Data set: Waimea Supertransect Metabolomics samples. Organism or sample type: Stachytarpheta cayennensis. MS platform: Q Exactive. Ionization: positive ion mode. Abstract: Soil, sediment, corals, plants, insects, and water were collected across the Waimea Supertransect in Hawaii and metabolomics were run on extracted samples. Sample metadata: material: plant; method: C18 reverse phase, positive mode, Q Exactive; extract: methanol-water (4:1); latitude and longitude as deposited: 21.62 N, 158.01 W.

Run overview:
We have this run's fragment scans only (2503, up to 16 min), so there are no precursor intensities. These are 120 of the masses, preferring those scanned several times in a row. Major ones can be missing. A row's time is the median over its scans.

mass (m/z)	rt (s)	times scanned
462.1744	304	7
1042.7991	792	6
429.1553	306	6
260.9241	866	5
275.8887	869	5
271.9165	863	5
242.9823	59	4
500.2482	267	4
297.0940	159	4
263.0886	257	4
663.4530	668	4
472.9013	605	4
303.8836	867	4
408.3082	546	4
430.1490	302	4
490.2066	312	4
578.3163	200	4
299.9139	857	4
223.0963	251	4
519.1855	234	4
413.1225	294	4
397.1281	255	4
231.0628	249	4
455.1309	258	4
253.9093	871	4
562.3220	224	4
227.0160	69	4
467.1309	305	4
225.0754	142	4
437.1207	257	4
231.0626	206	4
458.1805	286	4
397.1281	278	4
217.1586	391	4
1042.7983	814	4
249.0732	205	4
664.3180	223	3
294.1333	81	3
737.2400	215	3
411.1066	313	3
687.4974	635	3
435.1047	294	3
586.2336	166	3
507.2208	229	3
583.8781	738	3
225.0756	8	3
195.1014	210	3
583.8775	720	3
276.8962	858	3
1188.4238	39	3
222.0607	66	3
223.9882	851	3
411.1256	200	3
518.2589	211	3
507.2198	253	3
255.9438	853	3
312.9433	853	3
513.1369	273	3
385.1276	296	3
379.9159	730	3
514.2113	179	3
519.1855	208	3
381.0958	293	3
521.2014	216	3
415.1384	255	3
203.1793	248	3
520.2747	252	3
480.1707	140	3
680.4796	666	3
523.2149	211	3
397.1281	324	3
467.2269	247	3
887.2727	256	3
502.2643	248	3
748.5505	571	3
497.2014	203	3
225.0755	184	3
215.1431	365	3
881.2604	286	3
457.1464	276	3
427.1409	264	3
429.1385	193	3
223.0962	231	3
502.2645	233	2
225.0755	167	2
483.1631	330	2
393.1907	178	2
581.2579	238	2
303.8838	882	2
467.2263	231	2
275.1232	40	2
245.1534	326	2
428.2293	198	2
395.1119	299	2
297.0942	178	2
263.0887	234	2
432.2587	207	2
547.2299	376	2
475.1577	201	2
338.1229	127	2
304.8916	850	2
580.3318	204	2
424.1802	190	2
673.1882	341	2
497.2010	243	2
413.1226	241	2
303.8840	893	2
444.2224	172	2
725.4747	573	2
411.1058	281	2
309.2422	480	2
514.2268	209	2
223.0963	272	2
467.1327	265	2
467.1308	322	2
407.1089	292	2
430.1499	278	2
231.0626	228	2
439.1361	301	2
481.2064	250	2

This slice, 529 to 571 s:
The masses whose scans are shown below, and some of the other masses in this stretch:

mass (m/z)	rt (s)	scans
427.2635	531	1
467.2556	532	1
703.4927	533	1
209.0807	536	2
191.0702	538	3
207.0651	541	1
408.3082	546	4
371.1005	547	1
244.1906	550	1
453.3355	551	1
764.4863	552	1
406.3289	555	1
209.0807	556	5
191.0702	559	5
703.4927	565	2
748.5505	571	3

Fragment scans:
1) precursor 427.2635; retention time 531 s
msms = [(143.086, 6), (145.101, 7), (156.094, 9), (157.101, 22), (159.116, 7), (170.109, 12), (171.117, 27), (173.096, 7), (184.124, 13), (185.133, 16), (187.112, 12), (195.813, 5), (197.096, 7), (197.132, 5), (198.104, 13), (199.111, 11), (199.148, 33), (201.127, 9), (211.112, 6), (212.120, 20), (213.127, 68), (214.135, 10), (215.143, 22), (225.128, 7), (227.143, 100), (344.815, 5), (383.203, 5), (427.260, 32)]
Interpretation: Ranked ion formulas (unconfirmed): C30H35O2+ 0.66. Assuming C30H35O2+: assigned product ions: 227.143 C16H19O+, 225.128 C16H17O+, 215.143 C15H19O+, 213.127 C15H17O+, 211.112 C15H15O+, 201.127 C14H17O+, 199.148 C15H19+, 199.111 C14H15O+, 197.132 C15H17+, 197.096 C14H13O+, 187.112 C13H15O+, 185.133 C14H17+, 173.096 C12H13O+, 171.117 C13H15+, 159.116 C12H15+, 157.101 C12H13+, 145.101 C11H13+, 143.086 C11H11+.

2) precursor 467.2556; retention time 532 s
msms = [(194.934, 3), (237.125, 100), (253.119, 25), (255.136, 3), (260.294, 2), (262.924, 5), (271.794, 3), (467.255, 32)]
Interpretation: Ranked ion formulas (unconfirmed): C25H40O6P+ 0.39.

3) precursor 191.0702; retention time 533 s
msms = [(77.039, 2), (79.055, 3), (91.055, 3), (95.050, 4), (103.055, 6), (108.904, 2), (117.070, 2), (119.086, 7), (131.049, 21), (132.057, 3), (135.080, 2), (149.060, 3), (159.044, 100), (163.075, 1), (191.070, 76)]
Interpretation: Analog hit: Sinapyl alcohol | COc1cc(C=CCO)cc(OC)c1O | [M+H-H2O]+ | delta -2.0157 | -H2. 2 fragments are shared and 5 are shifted. That gives C11H11O3+. The link is tentative.
Peaks: m/z 77.039 C6H5+; m/z 79.055 C6H7+; m/z 91.055 C7H7+; m/z 95.050 C6H7O+ (C5H4O2 lost); m/z 103.055 C8H7+ (C3H4O3 lost); m/z 117.070 C9H9+ (C2H2O3 lost); m/z 119.086 C9H11+ (C2O3 lost); m/z 131.049 C9H7O+ (C2H4O2 lost); m/z 135.080 C9H11O+ (C2O2 lost); m/z 149.060 C9H9O2+ (C2H2O lost); m/z 159.044 C10H7O2+ (CH4O lost); m/z 163.075 C10H11O2+ (CO lost); m/z 191.070 C11H11O3+ (precursor)

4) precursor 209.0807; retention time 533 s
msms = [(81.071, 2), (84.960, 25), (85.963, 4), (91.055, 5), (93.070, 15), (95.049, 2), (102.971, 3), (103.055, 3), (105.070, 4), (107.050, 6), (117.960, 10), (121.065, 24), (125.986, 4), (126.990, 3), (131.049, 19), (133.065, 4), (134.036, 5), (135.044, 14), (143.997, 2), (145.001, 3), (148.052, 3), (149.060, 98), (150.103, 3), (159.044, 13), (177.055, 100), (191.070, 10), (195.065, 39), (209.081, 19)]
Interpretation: Ion formula C11H13O4+; adduct and structure open. Confidence 1.00.
Peaks: m/z 91.055 C7H7+; m/z 93.070 C7H9+; m/z 107.050 C7H7O+; m/z 121.065 C8H9O+ (C3H4O3 lost); m/z 131.049 C9H7O+ (C2H6O3 lost); m/z 133.065 C9H9O+ (C2H4O3 lost); m/z 135.044 C8H7O2+ (C3H6O2 lost); m/z 149.060 C9H9O2+ (C2H4O2 lost); m/z 159.044 C10H7O2+; m/z 177.055 C10H9O3+ (CH4O lost); m/z 191.070 C11H11O3+ (H2O lost); m/z 195.065 C10H11O4+ (CH2 lost); m/z 209.081 C11H13O4+ (precursor)

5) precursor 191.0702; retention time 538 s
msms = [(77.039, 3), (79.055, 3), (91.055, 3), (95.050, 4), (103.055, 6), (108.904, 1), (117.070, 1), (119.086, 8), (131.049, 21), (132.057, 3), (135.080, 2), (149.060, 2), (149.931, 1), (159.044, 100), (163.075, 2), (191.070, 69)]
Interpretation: Level 3: related to the [M+H-H2O]+ ion of Sinapyl alcohol, COc1cc(C=CCO)cc(OC)c1O, with -H2 (-2.0157 Da). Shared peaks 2, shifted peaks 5. Ion formula C11H11O3+. Treat the relationship as a lead only.
Peaks: m/z 77.039 C6H5+; m/z 79.055 C6H7+; m/z 91.055 C7H7+; m/z 95.050 C6H7O+ (C5H4O2 lost); m/z 103.055 C8H7+ (C3H4O3 lost); m/z 117.070 C9H9+ (C2H2O3 lost); m/z 119.086 C9H11+ (C2O3 lost); m/z 131.049 C9H7O+ (C2H4O2 lost); m/z 135.080 C9H11O+ (C2O2 lost); m/z 149.060 C9H9O2+ (C2H2O lost); m/z 159.044 C10H7O2+ (CH4O lost); m/z 163.075 C10H11O2+ (CO lost); m/z 191.070 C11H11O3+ (precursor)

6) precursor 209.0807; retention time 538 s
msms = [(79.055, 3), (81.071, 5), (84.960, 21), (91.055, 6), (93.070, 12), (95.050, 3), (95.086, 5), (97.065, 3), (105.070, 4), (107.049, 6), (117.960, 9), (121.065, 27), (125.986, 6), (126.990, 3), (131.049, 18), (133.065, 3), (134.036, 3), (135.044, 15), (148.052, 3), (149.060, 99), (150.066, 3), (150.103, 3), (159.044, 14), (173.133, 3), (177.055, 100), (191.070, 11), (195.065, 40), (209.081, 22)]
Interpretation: Ion formula C11H13O4+; adduct and structure open. Confidence 1.00.
Peaks: m/z 81.071 C6H9+; m/z 91.055 C7H7+; m/z 93.070 C7H9+; m/z 95.086 C7H11+; m/z 105.070 C8H9+; m/z 107.049 C7H7O+; m/z 121.065 C8H9O+ (C3H4O3 lost); m/z 131.049 C9H7O+ (C2H6O3 lost); m/z 135.044 C8H7O2+ (C3H6O2 lost); m/z 149.060 C9H9O2+ (C2H4O2 lost); m/z 159.044 C10H7O2+; m/z 177.055 C10H9O3+ (CH4O lost); m/z 191.070 C11H11O3+ (H2O lost); m/z 195.065 C10H11O4+ (CH2 lost); m/z 209.081 C11H13O4+ (precursor)

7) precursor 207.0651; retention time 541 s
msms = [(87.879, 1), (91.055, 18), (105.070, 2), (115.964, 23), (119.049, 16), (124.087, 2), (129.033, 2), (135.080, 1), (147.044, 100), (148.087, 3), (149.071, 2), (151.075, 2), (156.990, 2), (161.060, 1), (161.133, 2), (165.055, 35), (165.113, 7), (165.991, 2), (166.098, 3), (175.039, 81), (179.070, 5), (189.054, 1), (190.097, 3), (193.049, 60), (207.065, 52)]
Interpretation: Ion formula C11H11O4+; adduct and structure open. Confidence 1.00.
Peaks: m/z 91.055 C7H7+; m/z 119.049 C8H7O+ (C3H4O3 lost); m/z 147.044 C9H7O2+ (C2H4O2 lost); m/z 165.055 C9H9O3+ (C2H2O lost); m/z 175.039 C10H7O3+ (CH4O lost); m/z 179.070 C10H11O3+ (CO lost); m/z 193.049 C10H9O4+ (CH2 lost); m/z 207.065 C11H11O4+ (precursor)

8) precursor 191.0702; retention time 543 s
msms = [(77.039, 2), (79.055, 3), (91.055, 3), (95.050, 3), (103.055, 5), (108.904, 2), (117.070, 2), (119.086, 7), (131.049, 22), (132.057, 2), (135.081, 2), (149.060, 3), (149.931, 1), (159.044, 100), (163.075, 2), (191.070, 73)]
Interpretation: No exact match. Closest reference: Sinapyl alcohol, COc1cc(C=CCO)cc(OC)c1O ([M+H-H2O]+ 193.0859), shifted by -2.0157 (-H2). 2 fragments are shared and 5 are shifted. Ion formula C11H11O3+. The link is tentative.
Peaks: m/z 77.039 C6H5+; m/z 79.055 C6H7+; m/z 91.055 C7H7+; m/z 95.050 C6H7O+ (C5H4O2 lost); m/z 103.055 C8H7+ (C3H4O3 lost); m/z 117.070 C9H9+ (C2H2O3 lost); m/z 119.086 C9H11+ (C2O3 lost); m/z 131.049 C9H7O+ (C2H4O2 lost); m/z 135.081 C9H11O+ (C2O2 lost); m/z 149.060 C9H9O2+ (C2H2O lost); m/z 159.044 C10H7O2+ (CH4O lost); m/z 163.075 C10H11O2+ (CO lost); m/z 191.070 C11H11O3+ (precursor)

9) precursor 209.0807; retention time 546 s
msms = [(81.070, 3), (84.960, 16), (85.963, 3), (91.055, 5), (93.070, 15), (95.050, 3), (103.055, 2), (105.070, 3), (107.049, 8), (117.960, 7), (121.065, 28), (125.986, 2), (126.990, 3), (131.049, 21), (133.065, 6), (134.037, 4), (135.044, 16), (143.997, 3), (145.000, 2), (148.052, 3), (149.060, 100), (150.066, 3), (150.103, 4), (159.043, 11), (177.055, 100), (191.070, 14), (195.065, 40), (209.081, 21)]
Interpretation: Ion formula C11H13O4+; adduct and structure open. Confidence 1.00.
Peaks: m/z 91.055 C7H7+; m/z 93.070 C7H9+; m/z 107.049 C7H7O+; m/z 121.065 C8H9O+ (C3H4O3 lost); m/z 131.049 C9H7O+ (C2H6O3 lost); m/z 133.065 C9H9O+ (C2H4O3 lost); m/z 135.044 C8H7O2+ (C3H6O2 lost); m/z 149.060 C9H9O2+ (C2H4O2 lost); m/z 159.043 C10H7O2+; m/z 177.055 C10H9O3+ (CH4O lost); m/z 191.070 C11H11O3+ (H2O lost); m/z 195.065 C10H11O4+ (CH2 lost); m/z 209.081 C11H13O4+ (precursor)

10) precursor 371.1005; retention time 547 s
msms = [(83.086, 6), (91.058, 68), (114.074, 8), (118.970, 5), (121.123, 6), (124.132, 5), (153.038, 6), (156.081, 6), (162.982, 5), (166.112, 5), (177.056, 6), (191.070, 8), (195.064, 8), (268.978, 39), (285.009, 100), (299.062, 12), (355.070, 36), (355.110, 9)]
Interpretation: Small ions: 156.081 C11H10N+, 83.086 C6H11+.

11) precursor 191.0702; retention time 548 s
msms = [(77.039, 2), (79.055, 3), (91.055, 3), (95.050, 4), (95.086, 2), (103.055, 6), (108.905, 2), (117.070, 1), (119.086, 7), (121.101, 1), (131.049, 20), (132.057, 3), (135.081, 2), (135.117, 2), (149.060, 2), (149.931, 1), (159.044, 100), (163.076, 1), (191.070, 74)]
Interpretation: Ion formula C11H11O3+; adduct and structure open. Confidence 1.00.
Peaks: m/z 95.050 C6H7O+ (C5H4O2 lost); m/z 103.055 C8H7+ (C3H4O3 lost); m/z 119.086 C9H11+ (C2O3 lost); m/z 131.049 C9H7O+ (C2H4O2 lost); m/z 159.044 C10H7O2+ (CH4O lost); m/z 191.070 C11H11O3+ (precursor)

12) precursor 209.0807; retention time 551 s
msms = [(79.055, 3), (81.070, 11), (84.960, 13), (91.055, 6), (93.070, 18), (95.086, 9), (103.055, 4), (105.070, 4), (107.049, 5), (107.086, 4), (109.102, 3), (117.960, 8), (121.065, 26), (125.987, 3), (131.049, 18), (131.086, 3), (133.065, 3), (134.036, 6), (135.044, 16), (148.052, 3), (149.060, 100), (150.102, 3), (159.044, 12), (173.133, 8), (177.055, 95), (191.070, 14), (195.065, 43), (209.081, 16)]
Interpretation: Ion formula C11H13O4+; adduct and structure open. Confidence 1.00.
Peaks: m/z 81.070 C6H9+; m/z 91.055 C7H7+; m/z 93.070 C7H9+; m/z 95.086 C7H11+; m/z 105.070 C8H9+; m/z 107.049 C7H7O+; m/z 121.065 C8H9O+ (C3H4O3 lost); m/z 131.049 C9H7O+ (C2H6O3 lost); m/z 135.044 C8H7O2+ (C3H6O2 lost); m/z 149.060 C9H9O2+ (C2H4O2 lost); m/z 159.044 C10H7O2+; m/z 177.055 C10H9O3+ (CH4O lost); m/z 191.070 C11H11O3+ (H2O lost); m/z 195.065 C10H11O4+ (CH2 lost); m/z 209.081 C11H13O4+ (precursor)

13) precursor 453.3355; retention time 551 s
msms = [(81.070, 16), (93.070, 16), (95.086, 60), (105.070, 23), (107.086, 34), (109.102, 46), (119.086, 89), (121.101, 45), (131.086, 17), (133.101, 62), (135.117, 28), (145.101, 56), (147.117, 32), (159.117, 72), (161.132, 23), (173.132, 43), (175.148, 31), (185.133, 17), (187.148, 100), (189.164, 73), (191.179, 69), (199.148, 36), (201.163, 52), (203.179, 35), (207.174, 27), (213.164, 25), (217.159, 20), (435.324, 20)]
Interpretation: Ion formula C30H45O3+; adduct and structure open. Confidence 1.00. Class: Prenol lipids.
Peaks: m/z 81.070 C6H9+; m/z 93.070 C7H9+; m/z 95.086 C7H11+; m/z 105.070 C8H9+; m/z 107.086 C8H11+; m/z 109.102 C8H13+; m/z 119.086 C9H11+; m/z 121.101 C9H13+; m/z 131.086 C10H11+; m/z 133.101 C10H13+; m/z 135.117 C10H15+; m/z 145.101 C11H13+; m/z 147.117 C11H15+; m/z 159.117 C12H15+; m/z 161.132 C12H17+; m/z 173.132 C13H17+; m/z 175.148 C13H19+; m/z 185.133 C14H17+; m/z 187.148 C14H19+; m/z 189.164 C14H21+; m/z 191.179 C14H23+; m/z 199.148 C15H19+; m/z 201.163 C15H21+; m/z 203.179 C15H23+; m/z 207.174 C14H23O+; m/z 213.164 C16H21+; m/z 217.159 C15H21O+

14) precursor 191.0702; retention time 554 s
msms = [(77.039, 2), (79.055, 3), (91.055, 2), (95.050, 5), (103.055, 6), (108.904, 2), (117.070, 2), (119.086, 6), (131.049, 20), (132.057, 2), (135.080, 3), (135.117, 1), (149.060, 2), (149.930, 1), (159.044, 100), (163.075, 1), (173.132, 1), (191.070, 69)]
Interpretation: Level 3: related to the [M+H-H2O]+ ion of Sinapyl alcohol, COc1cc(C=CCO)cc(OC)c1O, with -H2 (-2.0157 Da). 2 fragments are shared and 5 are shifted. That gives C11H11O3+. The scaffold is a hypothesis.
Peaks: m/z 77.039 C6H5+; m/z 79.055 C6H7+; m/z 91.055 C7H7+; m/z 95.050 C6H7O+ (C5H4O2 lost); m/z 103.055 C8H7+ (C3H4O3 lost); m/z 117.070 C9H9+ (C2H2O3 lost); m/z 119.086 C9H11+ (C2O3 lost); m/z 131.049 C9H7O+ (C2H4O2 lost); m/z 135.080 C9H11O+ (C2O2 lost); m/z 149.060 C9H9O2+ (C2H2O lost); m/z 159.044 C10H7O2+ (CH4O lost); m/z 163.075 C10H11O2+ (CO lost); m/z 191.070 C11H11O3+ (precursor)

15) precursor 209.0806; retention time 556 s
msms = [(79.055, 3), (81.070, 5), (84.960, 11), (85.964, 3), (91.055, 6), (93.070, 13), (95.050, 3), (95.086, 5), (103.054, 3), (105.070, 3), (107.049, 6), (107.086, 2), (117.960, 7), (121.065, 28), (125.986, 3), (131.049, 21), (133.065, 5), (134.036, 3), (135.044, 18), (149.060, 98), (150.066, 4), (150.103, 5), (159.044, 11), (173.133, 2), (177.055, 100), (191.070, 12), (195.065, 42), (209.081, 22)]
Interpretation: Ion formula C11H13O4+; adduct and structure open. Confidence 1.00.
Peaks: m/z 81.070 C6H9+; m/z 91.055 C7H7+; m/z 93.070 C7H9+; m/z 95.086 C7H11+; m/z 107.049 C7H7O+; m/z 121.065 C8H9O+ (C3H4O3 lost); m/z 131.049 C9H7O+ (C2H6O3 lost); m/z 133.065 C9H9O+ (C2H4O3 lost); m/z 135.044 C8H7O2+ (C3H6O2 lost); m/z 149.060 C9H9O2+ (C2H4O2 lost); m/z 159.044 C10H7O2+; m/z 177.055 C10H9O3+ (CH4O lost); m/z 191.070 C11H11O3+ (H2O lost); m/z 195.065 C10H11O4+ (CH2 lost); m/z 209.081 C11H13O4+ (precursor)

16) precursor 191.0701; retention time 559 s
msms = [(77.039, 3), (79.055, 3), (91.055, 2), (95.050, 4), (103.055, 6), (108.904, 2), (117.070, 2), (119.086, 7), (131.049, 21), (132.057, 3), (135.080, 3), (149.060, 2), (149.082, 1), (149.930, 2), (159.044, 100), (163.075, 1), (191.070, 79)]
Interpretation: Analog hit: Sinapyl alcohol | COc1cc(C=CCO)cc(OC)c1O | [M+H-H2O]+ | delta -2.0157 | -H2. (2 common, 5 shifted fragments) That gives C11H11O3+. The link is tentative.
Peaks: m/z 77.039 C6H5+; m/z 79.055 C6H7+; m/z 91.055 C7H7+; m/z 95.050 C6H7O+ (C5H4O2 lost); m/z 103.055 C8H7+ (C3H4O3 lost); m/z 117.070 C9H9+ (C2H2O3 lost); m/z 119.086 C9H11+ (C2O3 lost); m/z 131.049 C9H7O+ (C2H4O2 lost); m/z 135.080 C9H11O+ (C2O2 lost); m/z 149.060 C9H9O2+ (C2H2O lost); m/z 159.044 C10H7O2+ (CH4O lost); m/z 163.075 C10H11O2+ (CO lost); m/z 191.070 C11H11O3+ (precursor)

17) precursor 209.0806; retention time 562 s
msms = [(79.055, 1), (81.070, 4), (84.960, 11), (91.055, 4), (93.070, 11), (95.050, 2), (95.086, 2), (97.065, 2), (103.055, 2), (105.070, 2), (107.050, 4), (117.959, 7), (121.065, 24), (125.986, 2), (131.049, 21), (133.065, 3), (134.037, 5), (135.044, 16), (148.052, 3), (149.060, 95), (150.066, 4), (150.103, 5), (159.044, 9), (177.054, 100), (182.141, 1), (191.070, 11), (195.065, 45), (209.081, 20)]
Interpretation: Ion formula C11H13O4+; adduct and structure open. Confidence 1.00.
Peaks: m/z 81.070 C6H9+; m/z 91.055 C7H7+; m/z 93.070 C7H9+; m/z 107.050 C7H7O+; m/z 121.065 C8H9O+ (C3H4O3 lost); m/z 131.049 C9H7O+ (C2H6O3 lost); m/z 135.044 C8H7O2+ (C3H6O2 lost); m/z 149.060 C9H9O2+ (C2H4O2 lost); m/z 159.044 C10H7O2+; m/z 177.054 C10H9O3+ (CH4O lost); m/z 191.070 C11H11O3+ (H2O lost); m/z 195.065 C10H11O4+ (CH2 lost); m/z 209.081 C11H13O4+ (precursor)

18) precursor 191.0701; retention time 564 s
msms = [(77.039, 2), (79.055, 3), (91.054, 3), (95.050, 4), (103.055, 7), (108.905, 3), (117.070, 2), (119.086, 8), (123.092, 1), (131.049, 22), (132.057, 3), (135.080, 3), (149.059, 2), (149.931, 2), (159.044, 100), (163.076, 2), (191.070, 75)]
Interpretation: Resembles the [M+H-H2O]+ spectrum of Sinapyl alcohol (COc1cc(C=CCO)cc(OC)c1O, m/z 193.0859); the precursor differs by -H2. 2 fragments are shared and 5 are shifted. That gives C11H11O3+. The link is tentative.
Peaks: m/z 77.039 C6H5+; m/z 79.055 C6H7+; m/z 91.054 C7H7+; m/z 95.050 C6H7O+ (C5H4O2 lost); m/z 103.055 C8H7+ (C3H4O3 lost); m/z 117.070 C9H9+ (C2H2O3 lost); m/z 119.086 C9H11+ (C2O3 lost); m/z 131.049 C9H7O+ (C2H4O2 lost); m/z 135.080 C9H11O+ (C2O2 lost); m/z 149.059 C9H9O2+ (C2H2O lost); m/z 159.044 C10H7O2+ (CH4O lost); m/z 163.076 C10H11O2+ (CO lost); m/z 191.070 C11H11O3+ (precursor)

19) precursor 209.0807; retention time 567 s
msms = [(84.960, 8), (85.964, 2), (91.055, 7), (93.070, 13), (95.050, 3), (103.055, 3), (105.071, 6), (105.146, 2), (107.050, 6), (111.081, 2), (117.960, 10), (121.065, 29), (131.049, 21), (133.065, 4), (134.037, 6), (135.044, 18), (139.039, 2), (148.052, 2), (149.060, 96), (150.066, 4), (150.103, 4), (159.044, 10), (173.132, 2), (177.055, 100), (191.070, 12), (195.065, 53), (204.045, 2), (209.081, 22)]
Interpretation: Ion formula C11H13O4+; adduct and structure open. Confidence 1.00.
Peaks: m/z 91.055 C7H7+; m/z 93.070 C7H9+; m/z 105.071 C8H9+; m/z 107.050 C7H7O+; m/z 121.065 C8H9O+ (C3H4O3 lost); m/z 131.049 C9H7O+ (C2H6O3 lost); m/z 135.044 C8H7O2+ (C3H6O2 lost); m/z 149.060 C9H9O2+ (C2H4O2 lost); m/z 159.044 C10H7O2+; m/z 177.055 C10H9O3+ (CH4O lost); m/z 191.070 C11H11O3+ (H2O lost); m/z 195.065 C10H11O4+ (CH2 lost); m/z 209.081 C11H13O4+ (precursor)

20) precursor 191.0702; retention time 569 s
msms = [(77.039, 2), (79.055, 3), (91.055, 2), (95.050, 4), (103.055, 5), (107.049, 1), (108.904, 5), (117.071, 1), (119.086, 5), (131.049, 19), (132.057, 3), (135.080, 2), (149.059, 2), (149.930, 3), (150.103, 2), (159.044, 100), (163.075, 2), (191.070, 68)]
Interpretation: Ion formula C11H11O3+; adduct and structure open. Confidence 1.00.
Peaks: m/z 103.055 C8H7+ (C3H4O3 lost); m/z 119.086 C9H11+ (C2O3 lost); m/z 131.049 C9H7O+ (C2H4O2 lost); m/z 159.044 C10H7O2+ (CH4O lost); m/z 191.070 C11H11O3+ (precursor)

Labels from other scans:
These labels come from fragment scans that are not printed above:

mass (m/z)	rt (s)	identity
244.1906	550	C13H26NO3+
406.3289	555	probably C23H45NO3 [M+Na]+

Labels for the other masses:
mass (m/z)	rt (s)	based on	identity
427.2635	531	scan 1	no label
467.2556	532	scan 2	no label
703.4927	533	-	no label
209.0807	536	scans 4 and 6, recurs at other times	C11H13O4+ (perhaps background, or a peak's tail)
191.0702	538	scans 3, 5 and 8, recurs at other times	C11H11O3+ (perhaps background, or a peak's tail)
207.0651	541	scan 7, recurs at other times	C11H11O4+ (perhaps background, or a peak's tail)
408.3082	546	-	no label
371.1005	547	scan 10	no label
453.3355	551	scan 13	C30H45O3+
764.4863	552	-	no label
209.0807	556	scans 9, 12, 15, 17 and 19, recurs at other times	C11H13O4+ (perhaps background, or a peak's tail)
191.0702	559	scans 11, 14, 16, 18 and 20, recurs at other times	C11H11O3+ (perhaps background, or a peak's tail)
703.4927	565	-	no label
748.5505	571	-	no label